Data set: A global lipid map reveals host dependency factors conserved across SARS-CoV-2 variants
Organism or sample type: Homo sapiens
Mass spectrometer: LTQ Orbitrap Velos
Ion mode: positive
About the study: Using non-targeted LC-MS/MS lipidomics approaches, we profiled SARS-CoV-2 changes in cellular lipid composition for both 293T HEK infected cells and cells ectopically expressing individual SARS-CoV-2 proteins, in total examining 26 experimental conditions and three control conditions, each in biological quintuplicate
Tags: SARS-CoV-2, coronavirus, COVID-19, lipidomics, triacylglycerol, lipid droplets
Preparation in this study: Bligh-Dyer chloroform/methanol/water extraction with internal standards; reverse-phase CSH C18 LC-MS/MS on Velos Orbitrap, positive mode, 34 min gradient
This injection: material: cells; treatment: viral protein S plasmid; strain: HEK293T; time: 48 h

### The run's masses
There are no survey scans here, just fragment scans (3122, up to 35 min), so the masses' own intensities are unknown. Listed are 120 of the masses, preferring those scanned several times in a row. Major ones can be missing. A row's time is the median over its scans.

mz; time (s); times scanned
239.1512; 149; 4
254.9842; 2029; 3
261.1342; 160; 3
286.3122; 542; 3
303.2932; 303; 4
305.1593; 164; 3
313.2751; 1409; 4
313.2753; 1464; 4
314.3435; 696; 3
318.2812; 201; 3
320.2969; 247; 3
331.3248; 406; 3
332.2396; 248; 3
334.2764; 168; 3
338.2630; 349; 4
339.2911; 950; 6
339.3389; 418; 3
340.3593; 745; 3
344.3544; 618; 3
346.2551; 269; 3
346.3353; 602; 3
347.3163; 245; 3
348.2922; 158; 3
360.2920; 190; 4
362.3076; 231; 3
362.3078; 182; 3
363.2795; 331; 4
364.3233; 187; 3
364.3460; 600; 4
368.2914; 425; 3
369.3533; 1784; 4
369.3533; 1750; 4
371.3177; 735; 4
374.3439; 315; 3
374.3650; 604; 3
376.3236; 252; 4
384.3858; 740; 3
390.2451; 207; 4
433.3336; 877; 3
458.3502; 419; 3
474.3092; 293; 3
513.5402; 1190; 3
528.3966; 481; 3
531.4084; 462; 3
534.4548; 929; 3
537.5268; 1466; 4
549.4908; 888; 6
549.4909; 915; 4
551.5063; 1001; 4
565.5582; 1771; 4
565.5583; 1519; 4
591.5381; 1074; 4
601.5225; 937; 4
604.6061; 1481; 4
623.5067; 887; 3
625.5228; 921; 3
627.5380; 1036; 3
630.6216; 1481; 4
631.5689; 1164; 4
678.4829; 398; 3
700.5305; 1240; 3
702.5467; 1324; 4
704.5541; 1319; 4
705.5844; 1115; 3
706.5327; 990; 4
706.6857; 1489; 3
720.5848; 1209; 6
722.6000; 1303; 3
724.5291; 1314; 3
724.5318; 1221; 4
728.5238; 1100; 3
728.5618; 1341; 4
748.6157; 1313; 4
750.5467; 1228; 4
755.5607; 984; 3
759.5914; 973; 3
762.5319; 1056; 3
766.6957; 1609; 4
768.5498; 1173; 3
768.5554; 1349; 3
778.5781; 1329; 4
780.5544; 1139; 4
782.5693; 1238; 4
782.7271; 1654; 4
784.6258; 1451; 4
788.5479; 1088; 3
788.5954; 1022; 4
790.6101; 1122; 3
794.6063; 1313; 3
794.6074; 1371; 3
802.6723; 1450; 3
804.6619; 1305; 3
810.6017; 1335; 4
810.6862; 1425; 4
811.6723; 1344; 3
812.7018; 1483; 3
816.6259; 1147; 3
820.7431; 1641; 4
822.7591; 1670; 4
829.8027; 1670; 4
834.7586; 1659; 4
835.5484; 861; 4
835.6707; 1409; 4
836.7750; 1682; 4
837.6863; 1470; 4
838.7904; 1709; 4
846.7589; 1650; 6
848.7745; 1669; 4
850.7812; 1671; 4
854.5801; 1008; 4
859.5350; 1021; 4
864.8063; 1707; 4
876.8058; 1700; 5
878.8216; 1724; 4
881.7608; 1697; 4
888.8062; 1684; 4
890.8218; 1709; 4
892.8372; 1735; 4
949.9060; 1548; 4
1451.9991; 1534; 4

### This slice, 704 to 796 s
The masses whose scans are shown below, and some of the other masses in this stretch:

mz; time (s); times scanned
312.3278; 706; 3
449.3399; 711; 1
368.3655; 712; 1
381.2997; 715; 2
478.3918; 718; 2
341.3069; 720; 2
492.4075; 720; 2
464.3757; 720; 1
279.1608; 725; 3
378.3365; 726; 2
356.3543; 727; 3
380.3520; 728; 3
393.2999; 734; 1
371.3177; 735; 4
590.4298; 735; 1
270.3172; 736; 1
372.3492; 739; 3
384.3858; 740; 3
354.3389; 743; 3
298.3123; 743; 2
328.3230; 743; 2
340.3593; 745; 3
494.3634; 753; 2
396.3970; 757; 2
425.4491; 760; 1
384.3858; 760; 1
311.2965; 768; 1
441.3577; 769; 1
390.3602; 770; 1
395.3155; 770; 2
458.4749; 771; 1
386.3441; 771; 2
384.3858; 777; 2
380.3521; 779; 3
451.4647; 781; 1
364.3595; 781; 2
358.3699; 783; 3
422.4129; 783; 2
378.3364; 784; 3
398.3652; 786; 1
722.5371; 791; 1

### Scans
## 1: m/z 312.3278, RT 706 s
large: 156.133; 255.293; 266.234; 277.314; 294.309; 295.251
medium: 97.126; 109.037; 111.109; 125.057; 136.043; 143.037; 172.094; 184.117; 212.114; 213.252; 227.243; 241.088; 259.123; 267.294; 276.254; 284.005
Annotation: Ion formula probably C20H42NO+. A better scan would help confirm this. Much of the strong signal is not assigned to this ion.

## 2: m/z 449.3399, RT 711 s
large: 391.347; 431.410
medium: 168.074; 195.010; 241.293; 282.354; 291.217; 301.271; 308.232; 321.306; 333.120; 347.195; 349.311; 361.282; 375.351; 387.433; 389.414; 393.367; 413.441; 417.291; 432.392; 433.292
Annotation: Ion formula probably C26H45N2O4+. A better scan would help confirm this. Much of the strong signal is not assigned to this ion.

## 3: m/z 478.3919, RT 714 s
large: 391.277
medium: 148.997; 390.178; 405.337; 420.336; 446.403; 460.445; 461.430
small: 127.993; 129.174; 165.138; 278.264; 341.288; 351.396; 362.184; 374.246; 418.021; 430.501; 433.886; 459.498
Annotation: Ion formula probably C29H52NO4+. A better scan would help confirm this. Much of the strong signal is not assigned to this ion.

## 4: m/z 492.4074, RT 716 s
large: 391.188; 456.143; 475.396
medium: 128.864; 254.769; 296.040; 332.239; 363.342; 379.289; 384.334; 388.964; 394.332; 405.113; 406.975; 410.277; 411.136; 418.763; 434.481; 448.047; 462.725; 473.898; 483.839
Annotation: Ion formula probably C30H54NO4+. A better scan would help confirm this. Much of the strong signal is not assigned to this ion.

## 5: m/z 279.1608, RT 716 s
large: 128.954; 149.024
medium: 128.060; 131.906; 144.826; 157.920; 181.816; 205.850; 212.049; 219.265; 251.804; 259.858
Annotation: Composition C16H23O4+; not identified further.

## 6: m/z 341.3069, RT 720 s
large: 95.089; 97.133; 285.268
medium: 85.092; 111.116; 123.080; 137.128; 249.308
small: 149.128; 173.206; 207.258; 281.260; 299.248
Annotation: Composition C21H41O3+; not identified further. A better scan would help confirm this. Much of the strong signal is not assigned to this ion.

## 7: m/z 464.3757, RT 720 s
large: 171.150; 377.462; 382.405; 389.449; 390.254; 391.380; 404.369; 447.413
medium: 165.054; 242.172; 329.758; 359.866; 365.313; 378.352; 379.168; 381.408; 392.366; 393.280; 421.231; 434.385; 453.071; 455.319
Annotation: Composition C28H50NO4+; not identified further. A better scan would help confirm this. Much of the strong signal is not assigned to this ion.

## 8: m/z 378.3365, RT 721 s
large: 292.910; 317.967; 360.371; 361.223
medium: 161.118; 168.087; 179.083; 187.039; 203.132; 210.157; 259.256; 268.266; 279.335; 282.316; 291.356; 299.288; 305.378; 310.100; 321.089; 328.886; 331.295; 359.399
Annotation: Composition C22H45NNaO2+; not identified further. This ion alone may not settle the call. Much of the strong signal is not assigned to this ion.

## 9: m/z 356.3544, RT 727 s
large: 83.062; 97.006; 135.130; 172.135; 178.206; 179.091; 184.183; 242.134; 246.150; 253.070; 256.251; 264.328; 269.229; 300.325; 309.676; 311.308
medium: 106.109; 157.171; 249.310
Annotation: Ion formula probably C22H46NO2+.

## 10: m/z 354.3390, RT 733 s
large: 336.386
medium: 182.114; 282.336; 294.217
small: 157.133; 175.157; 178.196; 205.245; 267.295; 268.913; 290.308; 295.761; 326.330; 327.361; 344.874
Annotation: Ion formula probably C22H44NO2+. A better scan would help confirm this. Much of the strong signal is not assigned to this ion.

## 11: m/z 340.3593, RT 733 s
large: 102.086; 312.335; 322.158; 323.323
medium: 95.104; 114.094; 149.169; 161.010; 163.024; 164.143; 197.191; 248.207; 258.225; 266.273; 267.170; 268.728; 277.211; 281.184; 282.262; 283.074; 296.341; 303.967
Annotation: Ion formula probably C22H46NO+. A better scan would help confirm this. Much of the strong signal is not assigned to this ion.

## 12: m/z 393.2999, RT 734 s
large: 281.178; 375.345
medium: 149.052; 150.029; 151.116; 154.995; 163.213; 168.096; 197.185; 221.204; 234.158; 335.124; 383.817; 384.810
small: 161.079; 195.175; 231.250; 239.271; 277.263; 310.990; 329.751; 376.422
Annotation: Ion formula probably C22H42NaO4+. This ion alone may not settle the call. Much of the strong signal is not assigned to this ion.

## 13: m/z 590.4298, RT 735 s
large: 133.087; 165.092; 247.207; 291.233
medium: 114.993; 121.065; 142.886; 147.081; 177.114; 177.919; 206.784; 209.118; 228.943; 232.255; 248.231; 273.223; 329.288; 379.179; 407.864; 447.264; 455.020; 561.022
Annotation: [M+NH4]+ of C31H56O9; a weak lead is CCCCCCCCCc1ccc(OCCOCCOCCOCCOCCOCCOCCOCCO)cc1 or something close to it.
Ranked candidates for C31H56O9 [M+NH4]+:
- CCCCCCCCCc1ccc(OCCOCCOCCOCCOCCOCCOCCOCCO)cc1, p=0.33
- CCC(C)CCC(CC)c1ccc(OCCOCCOCCOCCOCCOCCOCCOCCO)cc1, p=0.04
- CCCCCCC(C)(C)c1ccc(OCCOCCOCCOCCOCCOCCOCCOCCO)cc1, p=0.04
- CCCCC(CCCC)c1ccc(OCCOCCOCCOCCOCCOCCOCCOCCO)cc1, p=0.03
- something else, p=0.56
Annotated peaks:
- 121.065 C8H9O+
- 147.081 C10H11O+
- 165.092 C10H13O2+
- 209.118 C12H17O3+
- 247.207 C17H27O+
- 273.223 C19H29O+
- 291.233 C19H31O2+

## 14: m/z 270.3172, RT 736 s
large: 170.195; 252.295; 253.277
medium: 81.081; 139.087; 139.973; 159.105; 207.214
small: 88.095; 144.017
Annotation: Composition C18H40N+; not identified further. A better scan would help confirm this. Much of the strong signal is not assigned to this ion.

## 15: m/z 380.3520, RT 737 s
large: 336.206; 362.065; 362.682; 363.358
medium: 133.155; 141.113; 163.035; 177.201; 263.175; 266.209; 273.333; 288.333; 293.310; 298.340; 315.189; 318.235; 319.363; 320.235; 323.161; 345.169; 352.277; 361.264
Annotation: Ion formula probably C22H47NNaO2+. This ion alone may not settle the call. Much of the strong signal is not assigned to this ion.

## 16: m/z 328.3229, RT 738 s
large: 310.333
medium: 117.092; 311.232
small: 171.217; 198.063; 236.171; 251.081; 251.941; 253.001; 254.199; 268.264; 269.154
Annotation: Composition C20H42NO2+; not identified further. Much of the strong signal is not assigned to this ion.

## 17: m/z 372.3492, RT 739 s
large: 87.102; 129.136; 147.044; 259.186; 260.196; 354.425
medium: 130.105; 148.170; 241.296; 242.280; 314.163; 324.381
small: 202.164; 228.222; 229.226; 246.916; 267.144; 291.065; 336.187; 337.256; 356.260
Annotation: Ion formula probably C22H46NO3+. Much of the strong signal is not assigned to this ion.

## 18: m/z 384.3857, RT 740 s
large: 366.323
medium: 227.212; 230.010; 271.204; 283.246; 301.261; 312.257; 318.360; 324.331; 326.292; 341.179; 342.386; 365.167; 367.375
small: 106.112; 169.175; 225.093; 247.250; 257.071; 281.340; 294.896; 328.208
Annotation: Ion formula probably C24H50NO2+. Much of the strong signal is not assigned to this ion.

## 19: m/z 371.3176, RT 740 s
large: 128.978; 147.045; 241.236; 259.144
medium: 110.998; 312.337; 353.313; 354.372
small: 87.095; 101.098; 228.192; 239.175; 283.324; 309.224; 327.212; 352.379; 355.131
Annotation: Composition C22H43O4+; not identified further. A better scan would help confirm this. Much of the strong signal is not assigned to this ion.

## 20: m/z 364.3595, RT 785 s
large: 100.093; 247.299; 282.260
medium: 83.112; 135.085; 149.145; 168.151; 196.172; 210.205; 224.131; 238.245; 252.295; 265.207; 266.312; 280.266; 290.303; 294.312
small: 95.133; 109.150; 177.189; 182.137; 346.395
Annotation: Ion formula probably C24H46NO+. A better scan would help confirm this. Much of the strong signal is not assigned to this ion.

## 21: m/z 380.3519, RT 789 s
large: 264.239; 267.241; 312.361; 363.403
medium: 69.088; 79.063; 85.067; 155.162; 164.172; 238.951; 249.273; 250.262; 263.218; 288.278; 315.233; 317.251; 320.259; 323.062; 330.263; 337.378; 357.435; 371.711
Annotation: Ion formula probably C22H47NNaO2+. This ion alone may not settle the call. Much of the strong signal is not assigned to this ion.

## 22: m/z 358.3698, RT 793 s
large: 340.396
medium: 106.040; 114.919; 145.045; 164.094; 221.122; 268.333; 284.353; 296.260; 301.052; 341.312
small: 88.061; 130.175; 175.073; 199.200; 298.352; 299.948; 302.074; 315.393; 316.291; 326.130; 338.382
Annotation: Ion formula probably C22H48NO2+.

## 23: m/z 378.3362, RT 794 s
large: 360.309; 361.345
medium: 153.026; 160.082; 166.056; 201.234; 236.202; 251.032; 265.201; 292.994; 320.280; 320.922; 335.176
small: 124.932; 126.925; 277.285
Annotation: Ion formula probably C22H45NNaO2+. This ion alone may not settle the call. Much of the strong signal is not assigned to this ion.

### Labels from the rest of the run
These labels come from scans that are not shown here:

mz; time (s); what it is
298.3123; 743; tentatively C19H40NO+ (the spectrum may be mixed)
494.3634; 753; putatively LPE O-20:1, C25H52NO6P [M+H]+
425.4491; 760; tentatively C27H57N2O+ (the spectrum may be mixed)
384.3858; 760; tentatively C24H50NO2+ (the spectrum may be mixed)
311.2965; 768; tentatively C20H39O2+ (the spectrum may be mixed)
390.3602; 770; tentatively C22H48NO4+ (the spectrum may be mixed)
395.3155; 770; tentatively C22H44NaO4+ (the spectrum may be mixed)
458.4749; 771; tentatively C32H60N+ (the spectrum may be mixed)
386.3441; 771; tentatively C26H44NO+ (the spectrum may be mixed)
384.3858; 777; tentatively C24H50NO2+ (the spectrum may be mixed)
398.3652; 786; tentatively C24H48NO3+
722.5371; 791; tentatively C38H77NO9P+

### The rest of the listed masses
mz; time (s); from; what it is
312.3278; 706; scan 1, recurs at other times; tentatively C20H42NO+ (the spectrum may be mixed) (perhaps background, or a peak's tail)
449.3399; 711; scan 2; tentatively C26H45N2O4+ (the spectrum may be mixed)
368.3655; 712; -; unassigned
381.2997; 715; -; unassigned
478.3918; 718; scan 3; tentatively C29H52NO4+ (the spectrum may be mixed)
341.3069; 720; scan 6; probably C21H41O3+ (the spectrum may be mixed)
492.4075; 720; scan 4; tentatively C30H54NO4+ (the spectrum may be mixed)
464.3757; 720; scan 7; probably C28H50NO4+ (the spectrum may be mixed)
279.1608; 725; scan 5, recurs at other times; probably C16H23O4+ (perhaps background, or a peak's tail)
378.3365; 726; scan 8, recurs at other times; probably C22H45NNaO2+ (the spectrum may be mixed) (perhaps background, or a peak's tail)
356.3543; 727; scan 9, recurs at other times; tentatively C22H46NO2+ (perhaps background, or a peak's tail)
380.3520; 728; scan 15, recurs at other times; tentatively C22H47NNaO2+ (the spectrum may be mixed) (perhaps background, or a peak's tail)
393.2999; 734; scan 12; tentatively C22H42NaO4+ (the spectrum may be mixed)
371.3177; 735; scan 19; probably C22H43O4+ (the spectrum may be mixed)
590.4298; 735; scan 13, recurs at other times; tentatively CCCCCCCCCc1ccc(OCCOCCOCCOCCOCCOCCOCCOCCO)cc1 or an isomer, C31H56O9 [M+NH4]+, usually a lab contaminant (perhaps background, or a peak's tail)
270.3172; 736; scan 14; probably C18H40N+ (the spectrum may be mixed)
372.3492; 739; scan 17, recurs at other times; tentatively C22H46NO3+ (the spectrum may be mixed) (perhaps background, or a peak's tail)
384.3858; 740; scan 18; tentatively C24H50NO2+ (the spectrum may be mixed)
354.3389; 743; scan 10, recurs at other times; tentatively C22H44NO2+ (the spectrum may be mixed) (perhaps background, or a peak's tail)
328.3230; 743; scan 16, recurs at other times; probably C20H42NO2+ (the spectrum may be mixed) (perhaps background, or a peak's tail)
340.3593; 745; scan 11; tentatively C22H46NO+ (the spectrum may be mixed)
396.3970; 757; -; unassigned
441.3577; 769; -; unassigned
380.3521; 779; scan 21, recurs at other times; tentatively C22H47NNaO2+ (the spectrum may be mixed) (perhaps background, or a peak's tail)
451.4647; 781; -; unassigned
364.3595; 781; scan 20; tentatively C24H46NO+ (the spectrum may be mixed)
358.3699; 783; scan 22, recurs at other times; tentatively C22H48NO2+ (perhaps background, or a peak's tail)
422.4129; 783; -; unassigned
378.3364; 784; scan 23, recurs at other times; tentatively C22H45NNaO2+ (the spectrum may be mixed) (perhaps background, or a peak's tail)